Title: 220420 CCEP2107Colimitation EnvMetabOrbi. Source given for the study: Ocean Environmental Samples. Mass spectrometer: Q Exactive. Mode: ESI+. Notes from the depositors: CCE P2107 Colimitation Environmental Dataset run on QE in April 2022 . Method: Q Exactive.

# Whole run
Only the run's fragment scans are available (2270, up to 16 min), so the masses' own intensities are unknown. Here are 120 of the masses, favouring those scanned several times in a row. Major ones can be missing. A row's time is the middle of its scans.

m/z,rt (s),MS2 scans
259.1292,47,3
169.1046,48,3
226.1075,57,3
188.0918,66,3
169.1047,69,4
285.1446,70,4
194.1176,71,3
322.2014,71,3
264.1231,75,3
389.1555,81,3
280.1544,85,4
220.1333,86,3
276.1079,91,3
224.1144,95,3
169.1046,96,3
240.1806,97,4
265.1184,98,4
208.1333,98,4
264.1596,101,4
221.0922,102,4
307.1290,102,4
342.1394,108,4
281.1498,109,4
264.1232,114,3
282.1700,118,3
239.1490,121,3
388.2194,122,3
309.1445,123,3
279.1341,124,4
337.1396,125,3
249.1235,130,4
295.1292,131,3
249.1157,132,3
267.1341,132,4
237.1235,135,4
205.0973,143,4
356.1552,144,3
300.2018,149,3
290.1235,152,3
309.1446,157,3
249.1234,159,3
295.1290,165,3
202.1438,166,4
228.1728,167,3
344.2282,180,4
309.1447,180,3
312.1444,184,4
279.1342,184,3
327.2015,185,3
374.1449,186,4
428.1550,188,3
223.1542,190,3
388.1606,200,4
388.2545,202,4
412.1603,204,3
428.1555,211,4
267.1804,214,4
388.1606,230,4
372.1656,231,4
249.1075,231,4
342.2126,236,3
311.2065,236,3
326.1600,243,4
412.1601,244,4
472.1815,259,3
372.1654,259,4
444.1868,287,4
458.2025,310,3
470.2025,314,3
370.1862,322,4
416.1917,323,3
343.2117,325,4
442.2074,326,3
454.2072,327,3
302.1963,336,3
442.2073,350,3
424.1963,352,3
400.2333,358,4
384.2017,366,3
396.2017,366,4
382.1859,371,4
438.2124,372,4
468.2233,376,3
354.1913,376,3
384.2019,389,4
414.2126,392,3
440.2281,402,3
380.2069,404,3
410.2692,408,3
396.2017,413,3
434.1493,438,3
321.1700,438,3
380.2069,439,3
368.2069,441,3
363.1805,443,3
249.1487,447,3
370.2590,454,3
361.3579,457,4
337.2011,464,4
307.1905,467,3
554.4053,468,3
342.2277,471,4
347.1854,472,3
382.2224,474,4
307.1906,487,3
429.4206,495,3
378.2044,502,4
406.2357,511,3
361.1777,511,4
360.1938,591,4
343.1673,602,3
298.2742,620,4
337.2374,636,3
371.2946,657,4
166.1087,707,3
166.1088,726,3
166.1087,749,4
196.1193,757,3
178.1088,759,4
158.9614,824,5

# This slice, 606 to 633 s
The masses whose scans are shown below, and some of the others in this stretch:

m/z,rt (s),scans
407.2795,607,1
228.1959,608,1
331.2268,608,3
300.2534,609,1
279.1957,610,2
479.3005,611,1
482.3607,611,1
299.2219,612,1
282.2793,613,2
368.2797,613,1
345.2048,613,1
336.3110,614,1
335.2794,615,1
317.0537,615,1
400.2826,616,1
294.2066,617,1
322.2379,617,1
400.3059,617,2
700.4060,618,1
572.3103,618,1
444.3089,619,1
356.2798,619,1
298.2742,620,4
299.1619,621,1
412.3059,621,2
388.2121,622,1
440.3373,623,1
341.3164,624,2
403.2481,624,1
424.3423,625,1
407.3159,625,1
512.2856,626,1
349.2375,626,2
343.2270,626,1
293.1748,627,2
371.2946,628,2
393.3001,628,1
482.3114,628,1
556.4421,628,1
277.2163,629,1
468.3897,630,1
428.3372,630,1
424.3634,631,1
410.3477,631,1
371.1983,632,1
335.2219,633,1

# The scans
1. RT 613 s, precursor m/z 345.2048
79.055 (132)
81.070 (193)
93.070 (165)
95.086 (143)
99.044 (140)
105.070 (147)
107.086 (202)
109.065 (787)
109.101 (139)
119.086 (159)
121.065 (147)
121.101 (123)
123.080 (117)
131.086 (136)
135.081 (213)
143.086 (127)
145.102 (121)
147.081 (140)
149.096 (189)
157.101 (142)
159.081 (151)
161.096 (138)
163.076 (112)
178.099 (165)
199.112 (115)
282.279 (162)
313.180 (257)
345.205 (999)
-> Likely formula C21H28O4 ([M+H]+, ion C21H29O4+). Confidence 0.85.
Peak assignments: 79.055 = C6H7+; 81.070 = C6H9+; 93.070 = C7H9+; 95.086 = C7H11+; 99.044 = C5H7O2+; 105.070 = C8H9+; 107.086 = C8H11+; 109.065 = C7H9O+; 109.101 = C8H13+; 119.086 = C9H11+; 121.065 = C8H9O+; 123.080 = C8H11O+; 131.086 = C10H11+; 135.081 = C9H11O+; 143.086 = C11H11+; 147.081 = C10H11O+; 149.096 = C10H13O+; 157.101 = C12H13+; 159.081 = C11H11O+; 161.096 = C11H13O+; 163.076 = C10H11O2+; 178.099 = C11H14O2+•; 199.112 = C14H15O+; 313.180 = C20H25O3+; 345.205 = C21H29O4+ (precursor)

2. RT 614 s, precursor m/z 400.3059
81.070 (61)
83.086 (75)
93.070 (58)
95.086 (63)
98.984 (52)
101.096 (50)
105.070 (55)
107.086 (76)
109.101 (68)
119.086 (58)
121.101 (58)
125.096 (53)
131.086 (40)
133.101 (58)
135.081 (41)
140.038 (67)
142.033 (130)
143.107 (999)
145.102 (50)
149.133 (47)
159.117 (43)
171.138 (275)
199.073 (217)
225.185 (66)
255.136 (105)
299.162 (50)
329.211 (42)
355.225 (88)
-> Likely formula C22H38O5 ([M+NH4]+, ion C22H42NO5+). A better scan would help confirm this. Confidence 0.73.
Peak assignments: 81.070 = C6H9+; 83.086 = C6H11+; 93.070 = C7H9+; 95.086 = C7H11+; 101.096 = C6H13O+; 105.070 = C8H9+; 107.086 = C8H11+; 109.101 = C8H13+; 119.086 = C9H11+; 125.096 = C8H13O+; 135.081 = C9H11O+; 143.107 = C8H15O2+; 149.133 = C11H17+; 159.117 = C12H15+; 171.138 = C10H19O2+; 225.185 = C14H25O2+

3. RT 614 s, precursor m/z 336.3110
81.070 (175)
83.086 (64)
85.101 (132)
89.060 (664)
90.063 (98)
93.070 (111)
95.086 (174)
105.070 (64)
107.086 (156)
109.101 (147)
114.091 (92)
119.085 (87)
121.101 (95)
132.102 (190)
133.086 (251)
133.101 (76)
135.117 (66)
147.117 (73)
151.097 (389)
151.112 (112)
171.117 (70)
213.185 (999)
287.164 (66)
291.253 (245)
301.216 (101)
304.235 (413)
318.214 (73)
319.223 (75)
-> Composition C18H42NO4+; not identified further. Confidence 1.00.
Peak assignments: 81.070 = C6H9+; 83.086 = C6H11+; 85.101 = C6H13+; 93.070 = C7H9+; 95.086 = C7H11+; 105.070 = C8H9+; 107.086 = C8H11+; 109.101 = C8H13+; 119.085 = C9H11+; 135.117 = C10H15+; 147.117 = C11H15+; 151.097 = C6H15O4+; 151.112 = C10H15O+; 291.253 = C16H35O4+

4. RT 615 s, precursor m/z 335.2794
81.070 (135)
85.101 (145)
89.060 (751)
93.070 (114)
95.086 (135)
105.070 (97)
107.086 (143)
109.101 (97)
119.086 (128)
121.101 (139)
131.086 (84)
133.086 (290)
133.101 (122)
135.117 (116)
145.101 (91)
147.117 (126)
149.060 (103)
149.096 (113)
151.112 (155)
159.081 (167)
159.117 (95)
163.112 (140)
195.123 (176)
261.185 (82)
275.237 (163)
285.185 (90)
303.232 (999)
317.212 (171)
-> Likely formula C18H38O5 ([M+H]+, ion C18H39O5+). Confidence 0.97.
Peak assignments: 81.070 = C6H9+; 85.101 = C6H13+; 93.070 = C7H9+; 95.086 = C7H11+; 105.070 = C8H9+; 107.086 = C8H11+; 109.101 = C8H13+; 119.086 = C9H11+; 131.086 = C10H11+; 135.117 = C10H15+; 147.117 = C11H15+; 149.096 = C10H13O+; 151.112 = C10H15O+; 159.117 = C12H15+; 163.112 = C11H15O+; 195.123 = C8H19O5+
Structure candidates for C18H38O5 [M+H]+, most likely first: 2-[2-[2-(2-decoxyethoxy)ethoxy]ethoxy]ethanol, CCCCCCCCCCOCCOCCOCCOCCO (18%); something else (82%)

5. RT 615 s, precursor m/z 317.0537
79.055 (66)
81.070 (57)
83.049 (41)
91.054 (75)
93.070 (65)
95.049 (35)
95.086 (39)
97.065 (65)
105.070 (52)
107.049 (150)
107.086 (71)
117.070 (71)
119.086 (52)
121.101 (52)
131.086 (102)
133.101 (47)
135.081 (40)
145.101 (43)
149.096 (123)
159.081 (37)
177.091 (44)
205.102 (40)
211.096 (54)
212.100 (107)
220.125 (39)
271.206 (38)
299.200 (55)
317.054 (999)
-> By mass alone: 135.081 C9H11O+, 107.086 C8H11+, 107.049 C7H7O+, 105.070 C8H9+, 97.065 C6H9O+, 95.086 C7H11+, 95.049 C6H7O+, 93.070 C7H9+, 91.054 C7H7+, 83.049 C5H7O+, 81.070 C6H9+, 79.055 C6H7+. Commonly read as 91.054 (benzyl or tropylium), though other structures fit.

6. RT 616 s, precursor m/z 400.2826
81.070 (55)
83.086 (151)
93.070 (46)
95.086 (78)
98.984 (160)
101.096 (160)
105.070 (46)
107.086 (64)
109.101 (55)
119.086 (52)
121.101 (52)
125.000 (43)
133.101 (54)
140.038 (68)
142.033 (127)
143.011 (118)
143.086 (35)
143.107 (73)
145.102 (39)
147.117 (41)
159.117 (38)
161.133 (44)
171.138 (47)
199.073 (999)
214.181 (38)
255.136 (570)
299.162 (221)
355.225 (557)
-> Tentative composition C18H43NO6P+. Confidence 0.53.
Peak assignments: 81.070 = C6H9+; 83.086 = C6H11+; 93.070 = C7H9+; 95.086 = C7H11+; 98.984 = H4O4P+; 101.096 = C6H13O+; 105.070 = C8H9+; 107.086 = C8H11+; 109.101 = C8H13+; 119.086 = C9H11+; 125.000 = C2H6O4P+; 143.011 = C2H8O5P+; 143.107 = C8H15O2+; 147.117 = C11H15+; 161.133 = C12H17+; 171.138 = C10H19O2+; 199.073 = C6H16O5P+; 255.136 = C10H24O5P+; 299.162 = C12H28O6P+; 355.225 = C16H36O6P+

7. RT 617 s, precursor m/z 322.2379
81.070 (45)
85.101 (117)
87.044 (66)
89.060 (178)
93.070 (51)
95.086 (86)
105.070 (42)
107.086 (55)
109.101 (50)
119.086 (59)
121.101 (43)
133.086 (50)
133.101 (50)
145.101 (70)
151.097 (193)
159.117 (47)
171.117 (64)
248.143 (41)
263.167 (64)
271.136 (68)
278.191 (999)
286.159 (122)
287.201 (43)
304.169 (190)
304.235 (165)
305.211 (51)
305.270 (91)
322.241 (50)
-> Likely formula C19H28O3 ([M+NH4]+, ion C19H32NO3+). Much of the strong signal is not assigned to this ion.

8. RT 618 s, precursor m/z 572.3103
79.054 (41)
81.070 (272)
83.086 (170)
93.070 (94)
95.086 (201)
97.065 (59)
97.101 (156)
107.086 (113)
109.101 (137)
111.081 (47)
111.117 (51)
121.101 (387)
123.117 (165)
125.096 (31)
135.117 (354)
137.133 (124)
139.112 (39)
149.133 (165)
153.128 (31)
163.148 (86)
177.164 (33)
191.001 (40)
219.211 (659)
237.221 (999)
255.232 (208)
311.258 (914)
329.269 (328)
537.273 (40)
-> Probably SQMG 16:1, C25H46O11S, as [M+NH4]+. Confidence 0.79.
Peak assignments: 79.054 = C6H7+; 81.070 = C6H9+; 83.086 = C6H11+; 93.070 = C7H9+; 95.086 = C7H11+; 97.065 = C6H9O+; 97.101 = C7H13+; 107.086 = C8H11+; 109.101 = C8H13+; 111.081 = C7H11O+; 111.117 = C8H15+; 123.117 = C9H15+; 135.117 = C10H15+; 137.133 = C10H17+; 149.133 = C11H17+; 163.148 = C12H19+; 219.211 = C16H27+; 237.221 = C16H29O+; 255.232 = C16H31O2+; 311.258 = C19H35O3+; 329.269 = C19H37O4+; 537.273 = C25H45O10S+

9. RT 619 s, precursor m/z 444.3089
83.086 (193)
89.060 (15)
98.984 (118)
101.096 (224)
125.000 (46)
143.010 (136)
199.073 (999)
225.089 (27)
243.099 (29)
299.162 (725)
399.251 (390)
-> Likely formula C20H43O7P ([M+NH4]+, ion C20H47NO7P+). Confidence 0.85.
Peak assignments: 83.086 = C6H11+; 98.984 = H4O4P+; 101.096 = C6H13O+; 125.000 = C2H6O4P+; 143.010 = C2H8O5P+; 199.073 = C6H16O5P+; 299.162 = C12H28O6P+; 399.251 = C18H40O7P+
Structure candidates for C20H43O7P [M+NH4]+, most likely first: CCCCCCOCCOP(=O)(OCCOCCCC)OCCOCCCC (in silico) (10%); something else (90%)

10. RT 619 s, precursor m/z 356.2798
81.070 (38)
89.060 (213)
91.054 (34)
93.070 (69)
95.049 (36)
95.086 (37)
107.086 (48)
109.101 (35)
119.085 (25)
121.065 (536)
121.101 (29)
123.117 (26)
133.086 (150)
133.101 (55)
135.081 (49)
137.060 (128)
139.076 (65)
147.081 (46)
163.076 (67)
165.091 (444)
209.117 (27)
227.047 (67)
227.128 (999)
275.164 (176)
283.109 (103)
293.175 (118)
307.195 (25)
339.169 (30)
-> [M+NH4]+ of C20H34O4; best candidate, uncertain: CC(C)(C)CC(C)(C)c1ccc(OCCOCCOCCO)cc1. Confidence 0.60.
Peak assignments: 93.070 = C7H9+; 107.086 = C8H11+; 121.065 = C8H9O+; 135.081 = C9H11O+; 137.060 = C8H9O2+; 139.076 = C8H11O2+; 147.081 = C10H11O+; 163.076 = C10H11O2+; 165.091 = C10H13O2+; 227.128 = C12H19O4+
Structure candidates for C20H34O4 [M+NH4]+, most likely first: CC(C)(C)CC(C)(C)c1ccc(OCCOCCOCCO)cc1 (60%); CCCCCC(C)(C)c1ccc(OCCOCCOCCO)cc1 (6%); something else (34%)

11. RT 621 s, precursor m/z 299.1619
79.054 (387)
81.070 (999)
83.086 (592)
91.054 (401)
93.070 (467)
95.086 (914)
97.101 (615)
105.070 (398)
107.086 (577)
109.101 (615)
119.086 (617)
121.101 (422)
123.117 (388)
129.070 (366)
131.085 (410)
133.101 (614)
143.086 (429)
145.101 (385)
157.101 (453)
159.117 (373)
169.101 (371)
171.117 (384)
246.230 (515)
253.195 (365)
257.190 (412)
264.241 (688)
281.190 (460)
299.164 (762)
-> Tentative composition C17H24NaO3+. A better scan would help confirm this. Confidence 0.74.
Peak assignments: 79.054 = C6H7+; 81.070 = C6H9+; 83.086 = C6H11+; 91.054 = C7H7+; 93.070 = C7H9+; 95.086 = C7H11+; 97.101 = C7H13+; 105.070 = C8H9+; 107.086 = C8H11+; 109.101 = C8H13+; 119.086 = C9H11+; 123.117 = C9H15+; 129.070 = C10H9+; 131.085 = C10H11+; 143.086 = C11H11+; 157.101 = C12H13+; 159.117 = C12H15+; 169.101 = C13H13+; 171.117 = C13H15+; 299.164 = C17H24NaO3+ (precursor)

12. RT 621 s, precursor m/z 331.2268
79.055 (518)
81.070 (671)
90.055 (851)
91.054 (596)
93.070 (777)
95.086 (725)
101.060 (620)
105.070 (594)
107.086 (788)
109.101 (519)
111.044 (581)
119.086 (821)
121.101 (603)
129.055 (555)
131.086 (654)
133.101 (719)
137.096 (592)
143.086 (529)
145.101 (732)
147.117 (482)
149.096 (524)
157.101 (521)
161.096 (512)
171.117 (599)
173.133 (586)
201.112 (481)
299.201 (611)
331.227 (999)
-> Composition C21H31O3+; not identified further. Confidence 1.00.
Peak assignments: 79.055 = C6H7+; 81.070 = C6H9+; 91.054 = C7H7+; 93.070 = C7H9+; 95.086 = C7H11+; 101.060 = C5H9O2+; 105.070 = C8H9+; 107.086 = C8H11+; 109.101 = C8H13+; 111.044 = C6H7O2+; 119.086 = C9H11+; 129.055 = C6H9O3+; 131.086 = C10H11+; 137.096 = C9H13O+; 143.086 = C11H11+; 147.117 = C11H15+; 149.096 = C10H13O+; 157.101 = C12H13+; 161.096 = C11H13O+; 171.117 = C13H15+; 173.133 = C13H17+; 299.201 = C20H27O2+; 331.227 = C21H31O3+ (precursor)

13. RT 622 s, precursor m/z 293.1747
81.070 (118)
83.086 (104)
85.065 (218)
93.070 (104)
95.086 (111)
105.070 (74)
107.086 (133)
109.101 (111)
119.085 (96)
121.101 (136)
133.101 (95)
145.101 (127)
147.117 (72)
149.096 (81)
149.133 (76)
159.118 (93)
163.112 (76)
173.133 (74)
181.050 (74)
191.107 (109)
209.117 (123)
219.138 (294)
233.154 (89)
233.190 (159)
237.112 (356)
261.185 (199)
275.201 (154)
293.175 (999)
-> Likely formula C17H24O4 ([M+H]+, ion C17H25O4+). Confidence 0.83.
Peak assignments: 81.070 = C6H9+; 83.086 = C6H11+; 85.065 = C5H9O+; 93.070 = C7H9+; 95.086 = C7H11+; 105.070 = C8H9+; 107.086 = C8H11+; 109.101 = C8H13+; 119.085 = C9H11+; 147.117 = C11H15+; 149.096 = C10H13O+; 149.133 = C11H17+; 159.118 = C12H15+; 163.112 = C11H15O+; 173.133 = C13H17+; 181.050 = C9H9O4+; 191.107 = C12H15O2+; 209.117 = C12H17O3+; 219.138 = C14H19O2+; 233.154 = C15H21O2+; 237.112 = C13H17O4+; 293.175 = C17H25O4+ (precursor)

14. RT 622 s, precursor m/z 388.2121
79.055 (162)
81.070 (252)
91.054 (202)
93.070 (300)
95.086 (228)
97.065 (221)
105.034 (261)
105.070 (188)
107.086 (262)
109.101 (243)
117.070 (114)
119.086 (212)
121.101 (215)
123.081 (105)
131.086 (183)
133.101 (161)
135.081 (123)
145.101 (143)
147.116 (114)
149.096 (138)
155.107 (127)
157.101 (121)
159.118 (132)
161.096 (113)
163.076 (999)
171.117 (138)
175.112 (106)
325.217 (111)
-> Tentative composition C22H30NO5+. Confidence 0.86.
Peak assignments: 79.055 = C6H7+; 81.070 = C6H9+; 91.054 = C7H7+; 93.070 = C7H9+; 95.086 = C7H11+; 97.065 = C6H9O+; 105.034 = C7H5O+; 105.070 = C8H9+; 107.086 = C8H11+; 109.101 = C8H13+; 117.070 = C9H9+; 119.086 = C9H11+; 123.081 = C8H11O+; 131.086 = C10H11+; 135.081 = C9H11O+; 147.116 = C11H15+; 149.096 = C10H13O+; 155.107 = C9H15O2+; 157.101 = C12H13+; 159.118 = C12H15+; 161.096 = C11H13O+; 163.076 = C10H11O2+; 171.117 = C13H15+; 175.112 = C12H15O+

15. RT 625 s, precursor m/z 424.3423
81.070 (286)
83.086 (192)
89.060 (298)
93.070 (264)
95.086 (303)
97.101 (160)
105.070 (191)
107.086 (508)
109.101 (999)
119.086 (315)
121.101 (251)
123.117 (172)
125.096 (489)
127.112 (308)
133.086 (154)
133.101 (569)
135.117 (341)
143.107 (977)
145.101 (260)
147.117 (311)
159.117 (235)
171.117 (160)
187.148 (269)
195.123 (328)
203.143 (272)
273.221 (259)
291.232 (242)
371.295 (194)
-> Composition C25H46NO4+; not identified further. Another ion of the same compound would help confirm this. Confidence 0.95.
Peak assignments: 81.070 = C6H9+; 83.086 = C6H11+; 93.070 = C7H9+; 95.086 = C7H11+; 97.101 = C7H13+; 105.070 = C8H9+; 107.086 = C8H11+; 109.101 = C8H13+; 119.086 = C9H11+; 123.117 = C9H15+; 125.096 = C8H13O+; 127.112 = C8H15O+; 135.117 = C10H15+; 143.107 = C8H15O2+; 147.117 = C11H15+; 159.117 = C12H15+; 171.117 = C13H15+; 187.148 = C14H19+; 203.143 = C14H19O+; 291.232 = C19H31O2+; 371.295 = C25H39O2+

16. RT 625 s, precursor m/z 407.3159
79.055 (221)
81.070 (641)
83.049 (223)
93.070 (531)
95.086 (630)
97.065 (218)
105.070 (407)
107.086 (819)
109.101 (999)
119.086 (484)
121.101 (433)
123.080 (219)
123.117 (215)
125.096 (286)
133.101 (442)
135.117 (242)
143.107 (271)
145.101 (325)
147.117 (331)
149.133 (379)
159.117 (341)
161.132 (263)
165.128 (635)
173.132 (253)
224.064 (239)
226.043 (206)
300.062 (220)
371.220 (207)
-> Likely formula C25H42O4 ([M+H]+, ion C25H43O4+). Confidence 0.85.
Peak assignments: 79.055 = C6H7+; 81.070 = C6H9+; 83.049 = C5H7O+; 93.070 = C7H9+; 95.086 = C7H11+; 97.065 = C6H9O+; 105.070 = C8H9+; 107.086 = C8H11+; 109.101 = C8H13+; 119.086 = C9H11+; 123.080 = C8H11O+; 123.117 = C9H15+; 125.096 = C8H13O+; 135.117 = C10H15+; 143.107 = C8H15O2+; 147.117 = C11H15+; 149.133 = C11H17+; 159.117 = C12H15+; 161.132 = C12H17+; 165.128 = C11H17O+; 173.132 = C13H17+

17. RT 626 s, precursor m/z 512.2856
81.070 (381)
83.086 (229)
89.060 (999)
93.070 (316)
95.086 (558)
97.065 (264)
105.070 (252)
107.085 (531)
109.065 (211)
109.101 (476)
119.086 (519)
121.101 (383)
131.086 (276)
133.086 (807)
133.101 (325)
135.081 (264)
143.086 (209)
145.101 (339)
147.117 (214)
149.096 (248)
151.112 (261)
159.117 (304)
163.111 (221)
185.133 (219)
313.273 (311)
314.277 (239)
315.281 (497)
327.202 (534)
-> Tentative composition C26H42NO9+. Confidence 0.57.
Peak assignments: 81.070 = C6H9+; 83.086 = C6H11+; 89.060 = C4H9O2+; 93.070 = C7H9+; 95.086 = C7H11+; 97.065 = C6H9O+; 105.070 = C8H9+; 107.085 = C8H11+; 109.065 = C7H9O+; 109.101 = C8H13+; 119.086 = C9H11+; 131.086 = C10H11+; 135.081 = C9H11O+; 143.086 = C11H11+; 147.117 = C11H15+; 149.096 = C10H13O+; 151.112 = C10H15O+; 159.117 = C12H15+; 163.111 = C11H15O+; 185.133 = C14H17+; 327.202 = C14H31O8+

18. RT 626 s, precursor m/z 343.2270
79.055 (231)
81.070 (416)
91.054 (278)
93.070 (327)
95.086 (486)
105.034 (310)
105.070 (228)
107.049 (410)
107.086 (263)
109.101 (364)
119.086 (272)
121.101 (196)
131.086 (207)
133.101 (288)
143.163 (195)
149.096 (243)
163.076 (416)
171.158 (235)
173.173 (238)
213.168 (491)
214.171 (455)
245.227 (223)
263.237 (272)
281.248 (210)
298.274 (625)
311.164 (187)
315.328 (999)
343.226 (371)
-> Composition C22H31O3+; not identified further. Confidence 0.96.
Peak assignments: 79.055 = C6H7+; 81.070 = C6H9+; 91.054 = C7H7+; 93.070 = C7H9+; 95.086 = C7H11+; 105.034 = C7H5O+; 105.070 = C8H9+; 107.049 = C7H7O+; 107.086 = C8H11+; 109.101 = C8H13+; 119.086 = C9H11+; 131.086 = C10H11+; 149.096 = C10H13O+; 163.076 = C10H11O2+; 245.227 = C18H29+; 343.226 = C22H31O3+ (precursor)

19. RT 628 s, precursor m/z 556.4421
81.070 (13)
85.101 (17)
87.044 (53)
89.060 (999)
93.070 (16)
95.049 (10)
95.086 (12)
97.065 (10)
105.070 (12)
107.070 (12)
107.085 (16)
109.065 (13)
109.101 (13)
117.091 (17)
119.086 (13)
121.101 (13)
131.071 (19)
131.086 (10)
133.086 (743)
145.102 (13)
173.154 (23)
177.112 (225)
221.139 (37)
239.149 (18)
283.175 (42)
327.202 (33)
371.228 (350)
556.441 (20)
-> [M+NH4]+ of C28H58O9; probably Octaethylene glycol monododecyl ether, CCCCCCCCCCCCOCCOCCOCCOCCOCCOCCOCCOCCO or a near isomer. Confidence 0.74. Likely class: Organooxygen compounds.
Peak assignments: 87.044 = C4H7O2+; 89.060 = C4H9O2+; 177.112 = C8H17O4+; 283.175 = C12H27O7+; 371.228 = C16H35O9+; 556.441 = C28H62NO9+ (precursor)

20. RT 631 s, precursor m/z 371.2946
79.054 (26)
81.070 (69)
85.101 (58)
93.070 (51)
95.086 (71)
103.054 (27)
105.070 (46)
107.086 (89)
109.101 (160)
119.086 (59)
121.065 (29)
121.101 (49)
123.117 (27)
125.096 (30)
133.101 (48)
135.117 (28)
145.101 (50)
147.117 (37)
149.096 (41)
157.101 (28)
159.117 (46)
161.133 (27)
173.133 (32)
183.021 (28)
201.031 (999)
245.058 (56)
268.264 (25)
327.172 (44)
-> Appears at about the same time as scan 16, and together they fit one molecule, C25H42O4, as [M+H]+ there and [M+H-2H2O]+ here. That would make the ion C25H39O2+.

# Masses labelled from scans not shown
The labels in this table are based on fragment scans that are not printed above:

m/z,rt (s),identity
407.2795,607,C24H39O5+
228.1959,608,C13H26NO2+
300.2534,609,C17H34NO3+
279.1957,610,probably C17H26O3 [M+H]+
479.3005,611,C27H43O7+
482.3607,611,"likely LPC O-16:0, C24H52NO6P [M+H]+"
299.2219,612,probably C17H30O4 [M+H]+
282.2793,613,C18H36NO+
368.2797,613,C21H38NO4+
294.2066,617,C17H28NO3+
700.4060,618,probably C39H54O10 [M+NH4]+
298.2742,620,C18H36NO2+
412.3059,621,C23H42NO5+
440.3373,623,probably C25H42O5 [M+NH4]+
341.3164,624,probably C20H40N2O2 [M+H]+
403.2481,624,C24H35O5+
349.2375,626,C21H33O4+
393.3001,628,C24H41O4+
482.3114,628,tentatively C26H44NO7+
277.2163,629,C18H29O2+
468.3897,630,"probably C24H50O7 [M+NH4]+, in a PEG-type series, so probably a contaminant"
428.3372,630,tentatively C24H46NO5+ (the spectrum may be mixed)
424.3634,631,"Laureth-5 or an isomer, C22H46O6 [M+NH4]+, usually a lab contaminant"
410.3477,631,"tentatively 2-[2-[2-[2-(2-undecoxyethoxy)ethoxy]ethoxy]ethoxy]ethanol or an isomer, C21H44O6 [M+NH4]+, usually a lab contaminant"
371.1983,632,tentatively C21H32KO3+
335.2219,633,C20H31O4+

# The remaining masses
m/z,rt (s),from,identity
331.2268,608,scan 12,C21H31O3+
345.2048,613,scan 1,probably C21H28O4 [M+H]+
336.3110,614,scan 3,"C18H42NO4+, in a PEG-type series, so probably a contaminant"
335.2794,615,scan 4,probably C18H38O5 [M+H]+
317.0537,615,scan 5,unassigned
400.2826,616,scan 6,tentatively C18H43NO6P+
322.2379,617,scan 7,probably C19H28O3 [M+NH4]+ (the spectrum may be mixed)
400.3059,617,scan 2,probably C22H38O5 [M+NH4]+
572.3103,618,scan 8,"likely SQMG 16:1, C25H46O11S [M+NH4]+"
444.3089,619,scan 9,probably C20H43O7P [M+NH4]+
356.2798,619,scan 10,"tentatively CC(C)(C)CC(C)(C)c1ccc(OCCOCCOCCO)cc1, C20H34O4 [M+NH4]+, usually a lab contaminant"
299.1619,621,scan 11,tentatively C17H24NaO3+
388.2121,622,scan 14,tentatively C22H30NO5+
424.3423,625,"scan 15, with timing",probably [M+NH4]+ of the molecule that gives 407.3159 (C25H42O4)
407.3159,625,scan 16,probably C25H42O4 [M+H]+
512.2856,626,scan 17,tentatively C26H42NO9+
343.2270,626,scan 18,C22H31O3+
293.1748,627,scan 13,probably C17H24O4 [M+H]+
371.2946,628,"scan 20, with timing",probably [M+H-2H2O]+ of the molecule that gives 407.3159 (C25H42O4)
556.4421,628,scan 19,"likely Octaethylene glycol monododecyl ether or an isomer, C28H58O9 [M+NH4]+, usually a lab contaminant"

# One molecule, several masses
- At 625 s, 3 masses probably come from one molecule, C25H42O4: 407.3159 [M+H]+, 424.3423 [M+NH4]+ and 371.2946 [M+H-2H2O]+.